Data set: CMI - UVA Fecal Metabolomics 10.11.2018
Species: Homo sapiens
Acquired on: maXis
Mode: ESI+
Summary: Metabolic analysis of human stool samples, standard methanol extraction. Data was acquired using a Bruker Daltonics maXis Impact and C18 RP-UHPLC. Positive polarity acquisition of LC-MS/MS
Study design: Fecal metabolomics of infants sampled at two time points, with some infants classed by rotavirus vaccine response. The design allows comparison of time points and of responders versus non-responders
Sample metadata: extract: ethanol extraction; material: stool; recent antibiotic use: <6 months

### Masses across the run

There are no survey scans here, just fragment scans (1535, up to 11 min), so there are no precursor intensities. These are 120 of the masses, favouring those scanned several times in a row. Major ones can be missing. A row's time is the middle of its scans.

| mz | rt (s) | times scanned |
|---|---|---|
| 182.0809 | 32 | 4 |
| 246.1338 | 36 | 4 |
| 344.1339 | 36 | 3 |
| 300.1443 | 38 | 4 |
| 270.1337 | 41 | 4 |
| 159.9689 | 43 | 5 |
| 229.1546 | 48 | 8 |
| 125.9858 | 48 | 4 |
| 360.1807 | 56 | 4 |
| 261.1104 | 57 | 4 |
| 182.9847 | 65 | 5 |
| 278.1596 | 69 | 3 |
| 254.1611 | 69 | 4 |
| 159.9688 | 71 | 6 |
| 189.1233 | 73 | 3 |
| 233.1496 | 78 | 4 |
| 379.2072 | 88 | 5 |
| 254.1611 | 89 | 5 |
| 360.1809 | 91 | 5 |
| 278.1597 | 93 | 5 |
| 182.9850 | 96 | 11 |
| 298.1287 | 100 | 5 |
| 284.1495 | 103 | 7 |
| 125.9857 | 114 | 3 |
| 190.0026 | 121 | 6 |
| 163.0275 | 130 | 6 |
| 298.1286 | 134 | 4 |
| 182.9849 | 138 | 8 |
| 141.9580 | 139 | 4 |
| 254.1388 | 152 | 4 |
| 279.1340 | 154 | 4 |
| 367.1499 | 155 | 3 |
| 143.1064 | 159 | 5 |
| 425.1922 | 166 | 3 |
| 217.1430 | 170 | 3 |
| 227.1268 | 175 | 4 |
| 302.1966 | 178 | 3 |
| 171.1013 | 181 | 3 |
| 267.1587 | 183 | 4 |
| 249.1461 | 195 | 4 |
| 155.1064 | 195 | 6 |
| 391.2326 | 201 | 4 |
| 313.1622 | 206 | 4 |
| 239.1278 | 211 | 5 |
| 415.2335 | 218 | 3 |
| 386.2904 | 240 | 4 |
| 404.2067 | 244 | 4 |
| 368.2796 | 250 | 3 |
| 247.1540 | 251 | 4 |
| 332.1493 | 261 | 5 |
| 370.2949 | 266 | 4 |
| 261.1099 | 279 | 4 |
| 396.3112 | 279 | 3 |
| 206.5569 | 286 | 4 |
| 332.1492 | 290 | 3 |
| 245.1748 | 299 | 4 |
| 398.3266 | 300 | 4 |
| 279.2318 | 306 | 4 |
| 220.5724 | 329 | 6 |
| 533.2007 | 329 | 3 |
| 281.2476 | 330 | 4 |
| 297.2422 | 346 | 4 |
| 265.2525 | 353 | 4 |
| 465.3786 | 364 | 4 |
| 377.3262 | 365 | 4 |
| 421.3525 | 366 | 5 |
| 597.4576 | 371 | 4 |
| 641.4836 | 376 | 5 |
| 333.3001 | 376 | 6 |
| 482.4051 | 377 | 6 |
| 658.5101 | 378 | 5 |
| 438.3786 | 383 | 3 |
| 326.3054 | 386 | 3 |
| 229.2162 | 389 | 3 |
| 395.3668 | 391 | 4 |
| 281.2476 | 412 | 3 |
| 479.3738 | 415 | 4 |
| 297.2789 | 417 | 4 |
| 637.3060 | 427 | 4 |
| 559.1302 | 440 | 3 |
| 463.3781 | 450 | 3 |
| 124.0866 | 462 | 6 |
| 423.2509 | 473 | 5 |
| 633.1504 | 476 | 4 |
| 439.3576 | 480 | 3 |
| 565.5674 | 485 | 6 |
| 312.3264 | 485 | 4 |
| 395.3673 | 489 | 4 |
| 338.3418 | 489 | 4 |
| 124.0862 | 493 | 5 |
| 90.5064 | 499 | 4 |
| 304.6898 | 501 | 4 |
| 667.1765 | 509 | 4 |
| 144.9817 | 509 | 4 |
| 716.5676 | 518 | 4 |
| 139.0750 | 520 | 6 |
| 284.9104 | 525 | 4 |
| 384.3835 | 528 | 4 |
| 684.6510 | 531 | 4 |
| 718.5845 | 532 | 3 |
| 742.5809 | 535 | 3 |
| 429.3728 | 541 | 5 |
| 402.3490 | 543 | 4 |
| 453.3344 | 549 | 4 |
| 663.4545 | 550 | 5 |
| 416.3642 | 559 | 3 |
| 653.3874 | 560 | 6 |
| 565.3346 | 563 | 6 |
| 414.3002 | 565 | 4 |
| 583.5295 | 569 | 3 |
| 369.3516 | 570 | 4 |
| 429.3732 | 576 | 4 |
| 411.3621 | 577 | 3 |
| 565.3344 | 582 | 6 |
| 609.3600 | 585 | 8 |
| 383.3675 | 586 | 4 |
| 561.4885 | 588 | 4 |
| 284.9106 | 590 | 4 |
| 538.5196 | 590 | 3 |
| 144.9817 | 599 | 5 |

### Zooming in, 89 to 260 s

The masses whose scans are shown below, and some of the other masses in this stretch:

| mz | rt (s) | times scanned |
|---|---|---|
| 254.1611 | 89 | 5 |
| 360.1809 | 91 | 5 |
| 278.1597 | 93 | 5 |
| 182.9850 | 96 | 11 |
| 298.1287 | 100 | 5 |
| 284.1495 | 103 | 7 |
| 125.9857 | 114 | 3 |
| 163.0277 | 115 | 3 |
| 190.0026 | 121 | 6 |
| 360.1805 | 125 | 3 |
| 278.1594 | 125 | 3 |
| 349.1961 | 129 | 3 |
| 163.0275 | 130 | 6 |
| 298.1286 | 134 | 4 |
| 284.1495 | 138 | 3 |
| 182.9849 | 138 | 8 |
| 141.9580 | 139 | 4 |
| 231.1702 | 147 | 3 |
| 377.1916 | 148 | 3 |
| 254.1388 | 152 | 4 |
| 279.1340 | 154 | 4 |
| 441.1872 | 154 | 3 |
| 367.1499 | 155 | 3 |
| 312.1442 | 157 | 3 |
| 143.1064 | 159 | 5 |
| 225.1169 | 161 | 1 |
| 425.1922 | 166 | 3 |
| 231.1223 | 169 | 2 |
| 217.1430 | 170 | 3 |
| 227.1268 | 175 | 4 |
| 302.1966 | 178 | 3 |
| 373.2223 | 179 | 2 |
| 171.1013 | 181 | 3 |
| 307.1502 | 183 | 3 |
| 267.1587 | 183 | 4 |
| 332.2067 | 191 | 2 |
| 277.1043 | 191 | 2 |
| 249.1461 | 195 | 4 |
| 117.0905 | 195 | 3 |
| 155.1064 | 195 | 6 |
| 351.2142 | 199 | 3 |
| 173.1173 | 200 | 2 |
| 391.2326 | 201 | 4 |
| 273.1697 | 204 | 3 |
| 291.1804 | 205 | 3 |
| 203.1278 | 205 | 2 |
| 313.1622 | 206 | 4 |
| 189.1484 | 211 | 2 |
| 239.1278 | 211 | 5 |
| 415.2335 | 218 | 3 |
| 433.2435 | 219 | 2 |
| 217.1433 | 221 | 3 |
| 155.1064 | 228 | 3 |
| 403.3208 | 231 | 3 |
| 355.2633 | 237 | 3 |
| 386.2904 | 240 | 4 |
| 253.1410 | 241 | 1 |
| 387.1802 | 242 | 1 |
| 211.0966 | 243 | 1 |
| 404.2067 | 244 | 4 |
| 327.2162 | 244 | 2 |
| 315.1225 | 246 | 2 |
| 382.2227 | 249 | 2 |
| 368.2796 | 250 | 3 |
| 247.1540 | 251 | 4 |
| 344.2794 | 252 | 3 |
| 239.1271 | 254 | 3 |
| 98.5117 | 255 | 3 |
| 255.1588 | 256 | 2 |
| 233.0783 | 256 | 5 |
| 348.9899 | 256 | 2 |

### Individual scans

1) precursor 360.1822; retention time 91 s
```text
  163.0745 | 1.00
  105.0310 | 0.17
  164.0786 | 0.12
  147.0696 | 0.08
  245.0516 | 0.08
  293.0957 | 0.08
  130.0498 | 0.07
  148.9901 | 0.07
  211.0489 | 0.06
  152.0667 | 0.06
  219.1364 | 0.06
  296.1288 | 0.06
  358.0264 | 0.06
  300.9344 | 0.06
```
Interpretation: Ion formula C20H26NO5+; adduct and structure open. A better scan would help confirm this.
Annotated peaks: m/z 163.0745 C10H11O2+ | m/z 130.0498 C5H8NO3+

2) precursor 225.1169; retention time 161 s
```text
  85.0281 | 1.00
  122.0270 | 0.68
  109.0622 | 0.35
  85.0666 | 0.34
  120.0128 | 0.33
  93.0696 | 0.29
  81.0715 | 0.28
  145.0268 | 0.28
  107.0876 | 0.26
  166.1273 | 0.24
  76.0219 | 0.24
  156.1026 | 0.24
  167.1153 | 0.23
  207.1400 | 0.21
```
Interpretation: Fragments with one fitting formula: 93.0696 C7H9+. Formula: undetermined. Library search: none.

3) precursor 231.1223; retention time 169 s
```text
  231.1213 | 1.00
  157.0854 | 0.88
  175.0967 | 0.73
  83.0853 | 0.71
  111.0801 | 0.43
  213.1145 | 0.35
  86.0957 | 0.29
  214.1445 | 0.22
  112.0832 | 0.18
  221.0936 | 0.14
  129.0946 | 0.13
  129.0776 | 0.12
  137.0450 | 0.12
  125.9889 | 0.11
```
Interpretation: Fragments with one fitting formula: 157.0854 C8H13O3+, 111.0801 C7H11O+, 86.0957 C5H12N+, 83.0853 C6H11+. Commonly read as 86.0957 (leucine or isoleucine immonium), though other structures fit. Formula: undetermined. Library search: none.

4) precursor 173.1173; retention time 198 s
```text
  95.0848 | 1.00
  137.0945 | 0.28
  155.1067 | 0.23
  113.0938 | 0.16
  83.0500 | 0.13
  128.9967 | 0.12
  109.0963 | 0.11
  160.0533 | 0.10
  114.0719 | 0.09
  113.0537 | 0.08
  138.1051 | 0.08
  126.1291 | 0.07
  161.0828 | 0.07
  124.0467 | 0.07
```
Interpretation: Ion formula C9H17O3+; adduct and structure open.
Annotated peaks: m/z 155.1067 C9H15O2+ (loss of H2O) | m/z 95.0848 C7H11+ (loss of C2H6O3)

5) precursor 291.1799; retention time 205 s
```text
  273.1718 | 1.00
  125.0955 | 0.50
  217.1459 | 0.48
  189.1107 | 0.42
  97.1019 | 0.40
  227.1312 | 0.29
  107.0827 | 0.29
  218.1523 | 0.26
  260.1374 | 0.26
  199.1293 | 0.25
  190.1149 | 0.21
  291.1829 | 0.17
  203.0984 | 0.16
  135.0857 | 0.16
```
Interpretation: C14H27O6+; most likely C14H26O6 as [M+H]+. No structure assigned. Some main peaks are unassigned, so the spectrum may be mixed.

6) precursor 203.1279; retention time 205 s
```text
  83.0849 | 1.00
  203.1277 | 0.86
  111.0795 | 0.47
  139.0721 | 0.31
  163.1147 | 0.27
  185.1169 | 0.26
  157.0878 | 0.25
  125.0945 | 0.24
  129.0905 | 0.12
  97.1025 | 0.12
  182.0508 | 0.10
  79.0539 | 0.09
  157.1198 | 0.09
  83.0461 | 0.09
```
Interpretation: Ion formula C10H19O4+; adduct and structure open.
Annotated peaks: m/z 203.1277 C10H19O4+ (precursor) | m/z 185.1169 C10H17O3+ (loss of H2O) | m/z 129.0905 C7H13O2+ (loss of C3H6O2) | m/z 111.0795 C7H11O+ (loss of C3H8O3) | m/z 83.0849 C6H11+ | m/z 79.0539 C6H7+
Candidates for C10H18O4 [M+H]+, with the chance of each: 8-ethoxy-8-oxooctanoic acid, CCOC(=O)CCCCCCC(=O)O 19% | 2-(2-ethoxy-2-oxoethyl)-4-methylpentanoic acid, CCOC(=O)CC(CC(C)C)C(=O)O 10% | not listed 71%

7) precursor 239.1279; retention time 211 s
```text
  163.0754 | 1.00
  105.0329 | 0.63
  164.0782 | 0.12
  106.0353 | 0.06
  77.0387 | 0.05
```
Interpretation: C13H19O4+; most likely C13H18O4 as [M+H]+. No structure assigned. Class: Benzene and substituted derivatives.
Annotated peaks: m/z 163.0754 C10H11O2+ (loss of C3H8O2) | m/z 105.0329 C7H5O+ | m/z 77.0387 C6H5+

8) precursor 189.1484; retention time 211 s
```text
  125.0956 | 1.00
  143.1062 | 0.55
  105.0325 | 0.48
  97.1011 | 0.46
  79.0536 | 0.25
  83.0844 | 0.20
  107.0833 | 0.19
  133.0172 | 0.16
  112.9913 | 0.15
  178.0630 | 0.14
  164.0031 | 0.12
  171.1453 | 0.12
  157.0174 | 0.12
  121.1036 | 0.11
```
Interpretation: C10H21O3+; most likely C10H20O3 as [M+H]+. No structure assigned.
Annotated peaks: m/z 143.1062 C8H15O2+ (loss of C2H6O) | m/z 125.0956 C8H13O+ | m/z 97.1011 C7H13+ (loss of C3H8O3) | m/z 83.0844 C6H11+ | m/z 79.0536 C6H7+
Candidates for C10H20O3 [M+H]+, with the chance of each: r-ethyl-3-hydroxyoctanoate, CCCCCC(O)CC(=O)OCC 33% | ethyl 5-hydroxyoctanoate, CCCC(O)CCCC(=O)OCC 4% | not listed 63%

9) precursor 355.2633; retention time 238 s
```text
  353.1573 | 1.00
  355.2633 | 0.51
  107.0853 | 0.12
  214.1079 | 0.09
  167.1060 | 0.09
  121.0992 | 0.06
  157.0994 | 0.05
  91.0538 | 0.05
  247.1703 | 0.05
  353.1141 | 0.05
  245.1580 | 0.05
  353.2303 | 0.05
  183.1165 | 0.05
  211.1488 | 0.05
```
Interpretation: Ion formula C24H35O2+; adduct and structure open. A better scan would help confirm this. Some main peaks are unassigned, so the spectrum may be mixed.

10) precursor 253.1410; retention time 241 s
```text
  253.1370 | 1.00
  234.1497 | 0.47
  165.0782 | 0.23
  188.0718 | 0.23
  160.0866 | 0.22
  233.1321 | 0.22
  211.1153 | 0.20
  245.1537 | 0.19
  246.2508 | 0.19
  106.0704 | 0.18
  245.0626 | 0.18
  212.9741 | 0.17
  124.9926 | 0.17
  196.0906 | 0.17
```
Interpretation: Fragments with one fitting formula: 160.0866 C9H10N3+. Formula: undetermined. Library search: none.

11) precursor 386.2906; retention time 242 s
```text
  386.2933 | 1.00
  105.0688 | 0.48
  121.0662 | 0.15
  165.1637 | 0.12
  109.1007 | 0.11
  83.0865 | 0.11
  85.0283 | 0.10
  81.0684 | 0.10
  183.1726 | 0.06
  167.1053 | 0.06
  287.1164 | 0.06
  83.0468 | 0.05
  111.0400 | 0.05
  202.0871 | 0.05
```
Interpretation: Fragments with one fitting formula: 165.1637 C12H21+, 109.1007 C8H13+, 85.0283 C4H5O2+. Formula: undetermined. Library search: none.

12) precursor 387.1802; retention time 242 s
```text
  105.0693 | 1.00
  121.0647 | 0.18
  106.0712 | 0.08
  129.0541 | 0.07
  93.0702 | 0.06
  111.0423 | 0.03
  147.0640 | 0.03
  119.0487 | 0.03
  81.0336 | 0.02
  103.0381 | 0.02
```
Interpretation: Tentatively Cc1ccc(C2OC3COC(c4ccc(C)cc4)OC3C(C(O)CO)O2)cc1 (C22H26O6, [M+H]+).
Annotated peaks: m/z 129.0541 C6H9O3+ | m/z 121.0647 C8H9O+ | m/z 105.0693 C8H9+ | m/z 93.0702 C7H9+
Candidates for C22H26O6 [M+H]+, with the chance of each: Cc1ccc(C2OC3COC(c4ccc(C)cc4)OC3C(C(O)CO)O2)cc1 50% | Cc1ccc(C2OCC(C3OC(c4ccc(C)cc4)OC3C(O)CO)O2)cc1 5% | Cc1ccc(C2OCC(C(O)C(O)C3COC(c4ccc(C)cc4)O3)O2)cc1 4% | not listed 41%

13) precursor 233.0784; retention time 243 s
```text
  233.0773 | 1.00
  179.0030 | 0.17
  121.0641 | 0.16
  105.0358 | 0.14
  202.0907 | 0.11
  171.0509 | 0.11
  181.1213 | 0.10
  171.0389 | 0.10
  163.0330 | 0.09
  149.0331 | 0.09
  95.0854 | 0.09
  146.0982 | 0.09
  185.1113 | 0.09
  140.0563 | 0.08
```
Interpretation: Ion formula C11H14NaO4+; adduct and structure open. Another ion of the same compound would help confirm this.

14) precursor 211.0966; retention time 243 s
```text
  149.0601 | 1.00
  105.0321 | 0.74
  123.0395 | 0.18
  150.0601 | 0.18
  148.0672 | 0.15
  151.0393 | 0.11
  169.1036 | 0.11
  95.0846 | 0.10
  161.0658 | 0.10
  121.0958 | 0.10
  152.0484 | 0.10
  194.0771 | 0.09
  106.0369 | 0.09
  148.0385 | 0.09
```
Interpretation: C11H15O4+; most likely C11H14O4 as [M+H]+. No structure assigned.

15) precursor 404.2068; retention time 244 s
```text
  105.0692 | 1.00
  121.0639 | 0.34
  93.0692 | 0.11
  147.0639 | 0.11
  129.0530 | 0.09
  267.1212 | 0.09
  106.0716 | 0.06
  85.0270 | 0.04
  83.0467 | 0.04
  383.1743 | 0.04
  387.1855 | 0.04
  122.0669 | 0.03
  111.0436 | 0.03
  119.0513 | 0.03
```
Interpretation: Comes out with scan 12, and the two masses fit one molecule, C22H26O6, as [M+H]+ there and [M+NH4]+ here. Without that clue: C23H26N5O2+; most likely C23H25N5O2 as [M+H]+. No structure assigned. A better scan would help confirm this.
Annotated peaks: m/z 121.0639 C8H9O+ | m/z 105.0692 C8H9+ | m/z 93.0692 C7H9+

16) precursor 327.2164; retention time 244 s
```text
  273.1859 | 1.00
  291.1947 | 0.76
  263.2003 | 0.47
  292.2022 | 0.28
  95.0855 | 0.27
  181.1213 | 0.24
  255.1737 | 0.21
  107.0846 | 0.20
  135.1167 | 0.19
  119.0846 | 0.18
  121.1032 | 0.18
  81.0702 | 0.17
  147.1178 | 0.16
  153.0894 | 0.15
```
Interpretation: C18H31O5+; most likely C18H30O5 as [M+H]+. No structure assigned.
Annotated peaks: m/z 292.2022 C18H28O3+• | m/z 291.1947 C18H27O3+ (loss of 2 H2O) | m/z 263.2003 C17H27O2+ (loss of CH2O2 + H2O) | m/z 255.1737 C18H23O+ | m/z 181.1213 C11H17O2+ | m/z 135.1167 C10H15+ | m/z 119.0846 C9H11+ | m/z 107.0846 C8H11+ | m/z 95.0855 C7H11+ | m/z 81.0702 C6H9+

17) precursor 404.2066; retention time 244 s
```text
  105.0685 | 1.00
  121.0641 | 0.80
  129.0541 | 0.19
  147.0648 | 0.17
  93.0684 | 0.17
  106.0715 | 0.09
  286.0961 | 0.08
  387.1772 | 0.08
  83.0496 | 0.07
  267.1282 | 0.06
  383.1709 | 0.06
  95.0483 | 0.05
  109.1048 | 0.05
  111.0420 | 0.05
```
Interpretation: Comes out with scan 12, and together they fit one molecule, C22H26O6, as [M+H]+ there and [M+NH4]+ here. Without that clue: Ion formula C23H26N5O2+; adduct and structure open. A better scan would help confirm this.

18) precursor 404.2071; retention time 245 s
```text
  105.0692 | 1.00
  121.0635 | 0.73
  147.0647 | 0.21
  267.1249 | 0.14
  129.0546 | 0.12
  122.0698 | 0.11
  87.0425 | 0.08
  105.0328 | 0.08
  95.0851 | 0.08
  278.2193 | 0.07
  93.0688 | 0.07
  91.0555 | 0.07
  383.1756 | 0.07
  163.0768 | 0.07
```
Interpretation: Elutes with scan 12, and the two masses fit one molecule, C22H26O6, as [M+H]+ there and [M+NH4]+ here. Going by this scan only: C23H26N5O2+; most likely C23H25N5O2 as [M+H]+. No structure assigned. A better scan would help confirm this.
Annotated peaks: m/z 267.1249 C17H17NO2+• | m/z 105.0692 C8H9+ | m/z 105.0328 C7H5O+ | m/z 95.0851 C7H11+ | m/z 93.0688 C7H9+

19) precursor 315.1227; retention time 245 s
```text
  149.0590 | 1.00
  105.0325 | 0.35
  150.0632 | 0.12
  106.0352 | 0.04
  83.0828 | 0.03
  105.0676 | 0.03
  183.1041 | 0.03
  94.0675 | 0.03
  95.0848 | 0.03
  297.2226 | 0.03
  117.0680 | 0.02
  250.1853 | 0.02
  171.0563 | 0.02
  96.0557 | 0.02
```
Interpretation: Tentatively Diethylene glycol dibenzoate, O=C(OCCOCCOC(=O)c1ccccc1)c1ccccc1 or a related isomer (C18H18O5, [M+H]+). A better scan would help confirm this.
Annotated peaks: m/z 149.0590 C9H9O2+ | m/z 105.0325 C7H5O+
Candidates for C18H18O5 [M+H]+, with the chance of each: Diethylene glycol dibenzoate, O=C(OCCOCCOC(=O)c1ccccc1)c1ccccc1 35% | 2-[2-(2-benzoyloxyethoxy)ethyl]benzoic acid, O=C(OCCOCCc1ccccc1C(=O)O)c1ccccc1 4% | not listed 61%

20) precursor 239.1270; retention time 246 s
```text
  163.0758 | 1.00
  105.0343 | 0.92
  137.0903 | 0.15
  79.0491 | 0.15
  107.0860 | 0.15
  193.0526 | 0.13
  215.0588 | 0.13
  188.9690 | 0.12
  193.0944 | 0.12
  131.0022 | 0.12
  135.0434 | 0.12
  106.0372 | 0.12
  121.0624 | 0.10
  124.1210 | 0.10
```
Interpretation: Ion formula C13H19O4+; adduct and structure open. A better scan would help confirm this.

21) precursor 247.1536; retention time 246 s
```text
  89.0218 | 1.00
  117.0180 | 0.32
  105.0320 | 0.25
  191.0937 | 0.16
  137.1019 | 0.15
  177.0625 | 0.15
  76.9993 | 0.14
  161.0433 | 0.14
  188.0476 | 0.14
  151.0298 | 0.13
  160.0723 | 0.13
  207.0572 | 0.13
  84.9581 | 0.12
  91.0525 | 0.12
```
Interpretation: Tentative composition C12H23O5+. Some main peaks are unassigned, so the spectrum may be mixed.

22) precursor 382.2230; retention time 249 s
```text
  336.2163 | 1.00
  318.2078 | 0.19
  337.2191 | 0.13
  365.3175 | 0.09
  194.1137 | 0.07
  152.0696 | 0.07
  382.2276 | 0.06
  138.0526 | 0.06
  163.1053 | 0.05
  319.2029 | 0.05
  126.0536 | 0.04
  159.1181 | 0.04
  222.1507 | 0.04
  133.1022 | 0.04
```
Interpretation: Tentative composition C20H32NO6+.
Annotated peaks: m/z 336.2163 C19H30NO4+ (loss of CH2O2) | m/z 152.0696 C8H10NO2+

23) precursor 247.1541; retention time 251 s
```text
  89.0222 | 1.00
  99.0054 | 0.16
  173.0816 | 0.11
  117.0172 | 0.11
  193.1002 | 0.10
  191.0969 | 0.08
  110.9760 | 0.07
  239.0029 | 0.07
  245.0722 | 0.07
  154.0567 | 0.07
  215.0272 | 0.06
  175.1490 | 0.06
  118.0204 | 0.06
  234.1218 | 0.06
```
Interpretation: C12H23O5+; most likely C12H22O5 as [M+H]+. No structure assigned. A better scan would help confirm this.
Annotated peaks: m/z 117.0172 C4H5O4+ | m/z 89.0222 C3H5O3+
Candidates for C12H22O5 [M+H]+, with the chance of each: butyl 2-(2-butoxy-2-oxoethoxy)acetate, CCCCOC(=O)COCC(=O)OCCCC 16% | dibutyl (s)-malate, CCCCOC(=O)CC(O)C(=O)OCCCC 15% | not listed 69%

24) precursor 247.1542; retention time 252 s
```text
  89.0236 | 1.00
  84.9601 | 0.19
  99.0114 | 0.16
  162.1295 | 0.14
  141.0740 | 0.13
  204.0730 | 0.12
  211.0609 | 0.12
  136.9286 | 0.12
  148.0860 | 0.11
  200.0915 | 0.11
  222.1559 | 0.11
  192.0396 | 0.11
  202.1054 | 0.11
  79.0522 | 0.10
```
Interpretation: C12H23O5+; most likely C12H22O5 as [M+H]+. No structure assigned. Some main peaks are unassigned, so the spectrum may be mixed.

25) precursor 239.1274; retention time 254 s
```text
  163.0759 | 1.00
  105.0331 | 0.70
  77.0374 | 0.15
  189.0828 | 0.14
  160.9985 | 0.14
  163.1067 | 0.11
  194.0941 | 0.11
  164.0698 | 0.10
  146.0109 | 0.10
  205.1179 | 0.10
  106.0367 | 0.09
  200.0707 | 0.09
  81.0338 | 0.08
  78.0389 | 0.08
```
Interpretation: C13H19O4+; most likely C13H18O4 as [M+H]+. No structure assigned. Class: Benzene and substituted derivatives. A better scan would help confirm this.
Annotated peaks: m/z 194.0941 C11H14O3+• | m/z 163.0759 C10H11O2+ (loss of C3H8O2) | m/z 105.0331 C7H5O+ | m/z 81.0338 C5H5O+ | m/z 77.0374 C6H5+

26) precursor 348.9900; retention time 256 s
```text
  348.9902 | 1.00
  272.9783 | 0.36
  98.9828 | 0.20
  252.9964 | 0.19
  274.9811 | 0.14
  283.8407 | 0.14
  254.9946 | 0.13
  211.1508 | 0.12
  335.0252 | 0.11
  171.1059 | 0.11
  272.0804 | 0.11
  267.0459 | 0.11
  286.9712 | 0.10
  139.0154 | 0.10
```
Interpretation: Tentative composition C9H18Cl3NaO4P+. A better scan would help confirm this.

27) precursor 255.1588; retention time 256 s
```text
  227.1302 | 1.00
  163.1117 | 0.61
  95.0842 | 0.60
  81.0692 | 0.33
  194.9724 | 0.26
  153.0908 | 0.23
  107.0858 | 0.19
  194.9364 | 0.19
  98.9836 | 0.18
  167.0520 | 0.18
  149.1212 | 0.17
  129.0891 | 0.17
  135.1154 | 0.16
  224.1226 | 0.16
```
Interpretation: Tentative composition C14H23O4+. Some main peaks are unassigned, so the spectrum may be mixed.

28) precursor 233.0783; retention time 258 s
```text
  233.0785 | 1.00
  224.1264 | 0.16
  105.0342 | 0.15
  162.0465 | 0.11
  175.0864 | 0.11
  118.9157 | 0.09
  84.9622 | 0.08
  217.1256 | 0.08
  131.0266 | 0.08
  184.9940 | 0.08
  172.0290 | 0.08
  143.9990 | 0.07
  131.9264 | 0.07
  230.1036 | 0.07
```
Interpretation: Tentative composition C11H14NaO4+. A better scan would help confirm this.

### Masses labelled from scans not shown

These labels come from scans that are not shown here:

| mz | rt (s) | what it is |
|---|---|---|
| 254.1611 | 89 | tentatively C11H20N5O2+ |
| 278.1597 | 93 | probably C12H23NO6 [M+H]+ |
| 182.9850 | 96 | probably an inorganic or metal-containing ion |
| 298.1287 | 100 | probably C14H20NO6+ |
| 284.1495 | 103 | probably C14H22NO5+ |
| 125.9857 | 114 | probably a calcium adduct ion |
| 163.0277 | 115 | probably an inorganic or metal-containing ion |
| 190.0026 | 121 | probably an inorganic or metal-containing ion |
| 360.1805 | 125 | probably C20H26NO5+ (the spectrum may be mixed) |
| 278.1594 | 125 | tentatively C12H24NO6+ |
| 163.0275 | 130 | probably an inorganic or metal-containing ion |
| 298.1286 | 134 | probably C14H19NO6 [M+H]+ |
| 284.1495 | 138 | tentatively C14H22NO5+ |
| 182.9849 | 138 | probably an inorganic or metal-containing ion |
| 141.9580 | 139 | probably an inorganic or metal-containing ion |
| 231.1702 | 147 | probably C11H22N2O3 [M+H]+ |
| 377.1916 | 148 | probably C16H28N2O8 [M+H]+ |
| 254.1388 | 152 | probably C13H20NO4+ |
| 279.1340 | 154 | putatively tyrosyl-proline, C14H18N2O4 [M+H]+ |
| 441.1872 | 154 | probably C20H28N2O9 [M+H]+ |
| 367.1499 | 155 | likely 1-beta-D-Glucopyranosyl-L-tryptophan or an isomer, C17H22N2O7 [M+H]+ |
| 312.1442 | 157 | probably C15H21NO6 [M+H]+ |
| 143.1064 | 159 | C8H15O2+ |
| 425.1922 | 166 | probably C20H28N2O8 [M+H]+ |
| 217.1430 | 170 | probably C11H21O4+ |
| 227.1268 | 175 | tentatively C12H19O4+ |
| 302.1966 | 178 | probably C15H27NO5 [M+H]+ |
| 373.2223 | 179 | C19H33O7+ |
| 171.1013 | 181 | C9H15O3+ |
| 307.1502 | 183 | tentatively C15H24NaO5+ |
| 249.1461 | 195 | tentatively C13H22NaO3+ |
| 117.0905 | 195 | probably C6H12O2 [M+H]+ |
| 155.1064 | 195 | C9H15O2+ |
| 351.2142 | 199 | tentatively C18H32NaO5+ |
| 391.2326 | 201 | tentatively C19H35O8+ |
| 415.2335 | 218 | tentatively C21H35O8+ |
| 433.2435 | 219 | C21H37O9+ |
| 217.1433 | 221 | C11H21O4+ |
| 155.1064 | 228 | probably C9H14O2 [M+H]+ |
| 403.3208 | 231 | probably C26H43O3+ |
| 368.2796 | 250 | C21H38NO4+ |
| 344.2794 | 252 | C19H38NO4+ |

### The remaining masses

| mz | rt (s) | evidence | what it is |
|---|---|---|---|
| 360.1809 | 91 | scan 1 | probably C20H26NO5+ |
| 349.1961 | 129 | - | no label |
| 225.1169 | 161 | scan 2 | no label |
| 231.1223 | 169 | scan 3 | no label |
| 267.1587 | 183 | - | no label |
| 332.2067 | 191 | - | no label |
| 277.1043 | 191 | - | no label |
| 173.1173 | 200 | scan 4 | C9H17O3+ |
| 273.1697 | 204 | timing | probably [M+H-H2O]+ of the molecule that gives 291.1804 (C14H26O6) |
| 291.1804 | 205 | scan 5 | probably C14H26O6 [M+H]+ (the spectrum may be mixed) |
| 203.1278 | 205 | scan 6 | C10H19O4+ |
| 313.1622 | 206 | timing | probably [M+Na]+ of the molecule that gives 291.1804 (C14H26O6) |
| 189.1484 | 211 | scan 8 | probably C10H20O3 [M+H]+ |
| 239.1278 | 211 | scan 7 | probably C13H18O4 [M+H]+ |
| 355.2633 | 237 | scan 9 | probably C24H35O2+ (the spectrum may be mixed) |
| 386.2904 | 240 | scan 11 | no label |
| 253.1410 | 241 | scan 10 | no label |
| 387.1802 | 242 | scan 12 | tentatively Cc1ccc(C2OC3COC(c4ccc(C)cc4)OC3C(C(O)CO)O2)cc1, C22H26O6 [M+H]+ |
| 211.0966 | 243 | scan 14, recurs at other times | probably C11H14O4 [M+H]+ (perhaps background, or a peak's tail) |
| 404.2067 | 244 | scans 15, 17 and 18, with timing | probably C23H25N5O2 [M+H]+, though it may just be [M+NH4]+ of the molecule that gives 387.1802 (C22H26O6) |
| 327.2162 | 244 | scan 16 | probably C18H30O5 [M+H]+ |
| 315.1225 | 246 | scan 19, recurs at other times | tentatively Diethylene glycol dibenzoate or an isomer, C18H18O5 [M+H]+, usually a lab contaminant (perhaps background, or a peak's tail) |
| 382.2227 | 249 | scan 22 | tentatively C20H32NO6+ |
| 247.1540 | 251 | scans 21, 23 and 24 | probably C12H22O5 [M+H]+ |
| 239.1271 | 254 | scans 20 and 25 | probably C13H18O4 [M+H]+ |
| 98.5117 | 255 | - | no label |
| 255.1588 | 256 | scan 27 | tentatively C14H23O4+ (the spectrum may be mixed) |
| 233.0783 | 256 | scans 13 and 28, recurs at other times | probably C11H14NaO4+ (perhaps background, or a peak's tail) |
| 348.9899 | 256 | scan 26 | tentatively C9H18Cl3NaO4P+ |

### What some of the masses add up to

- At 205 s, 3 masses probably come from one molecule, C14H26O6: 291.1804 [M+H]+, 313.1622 [M+Na]+ and 273.1697 [M+H-H2O]+.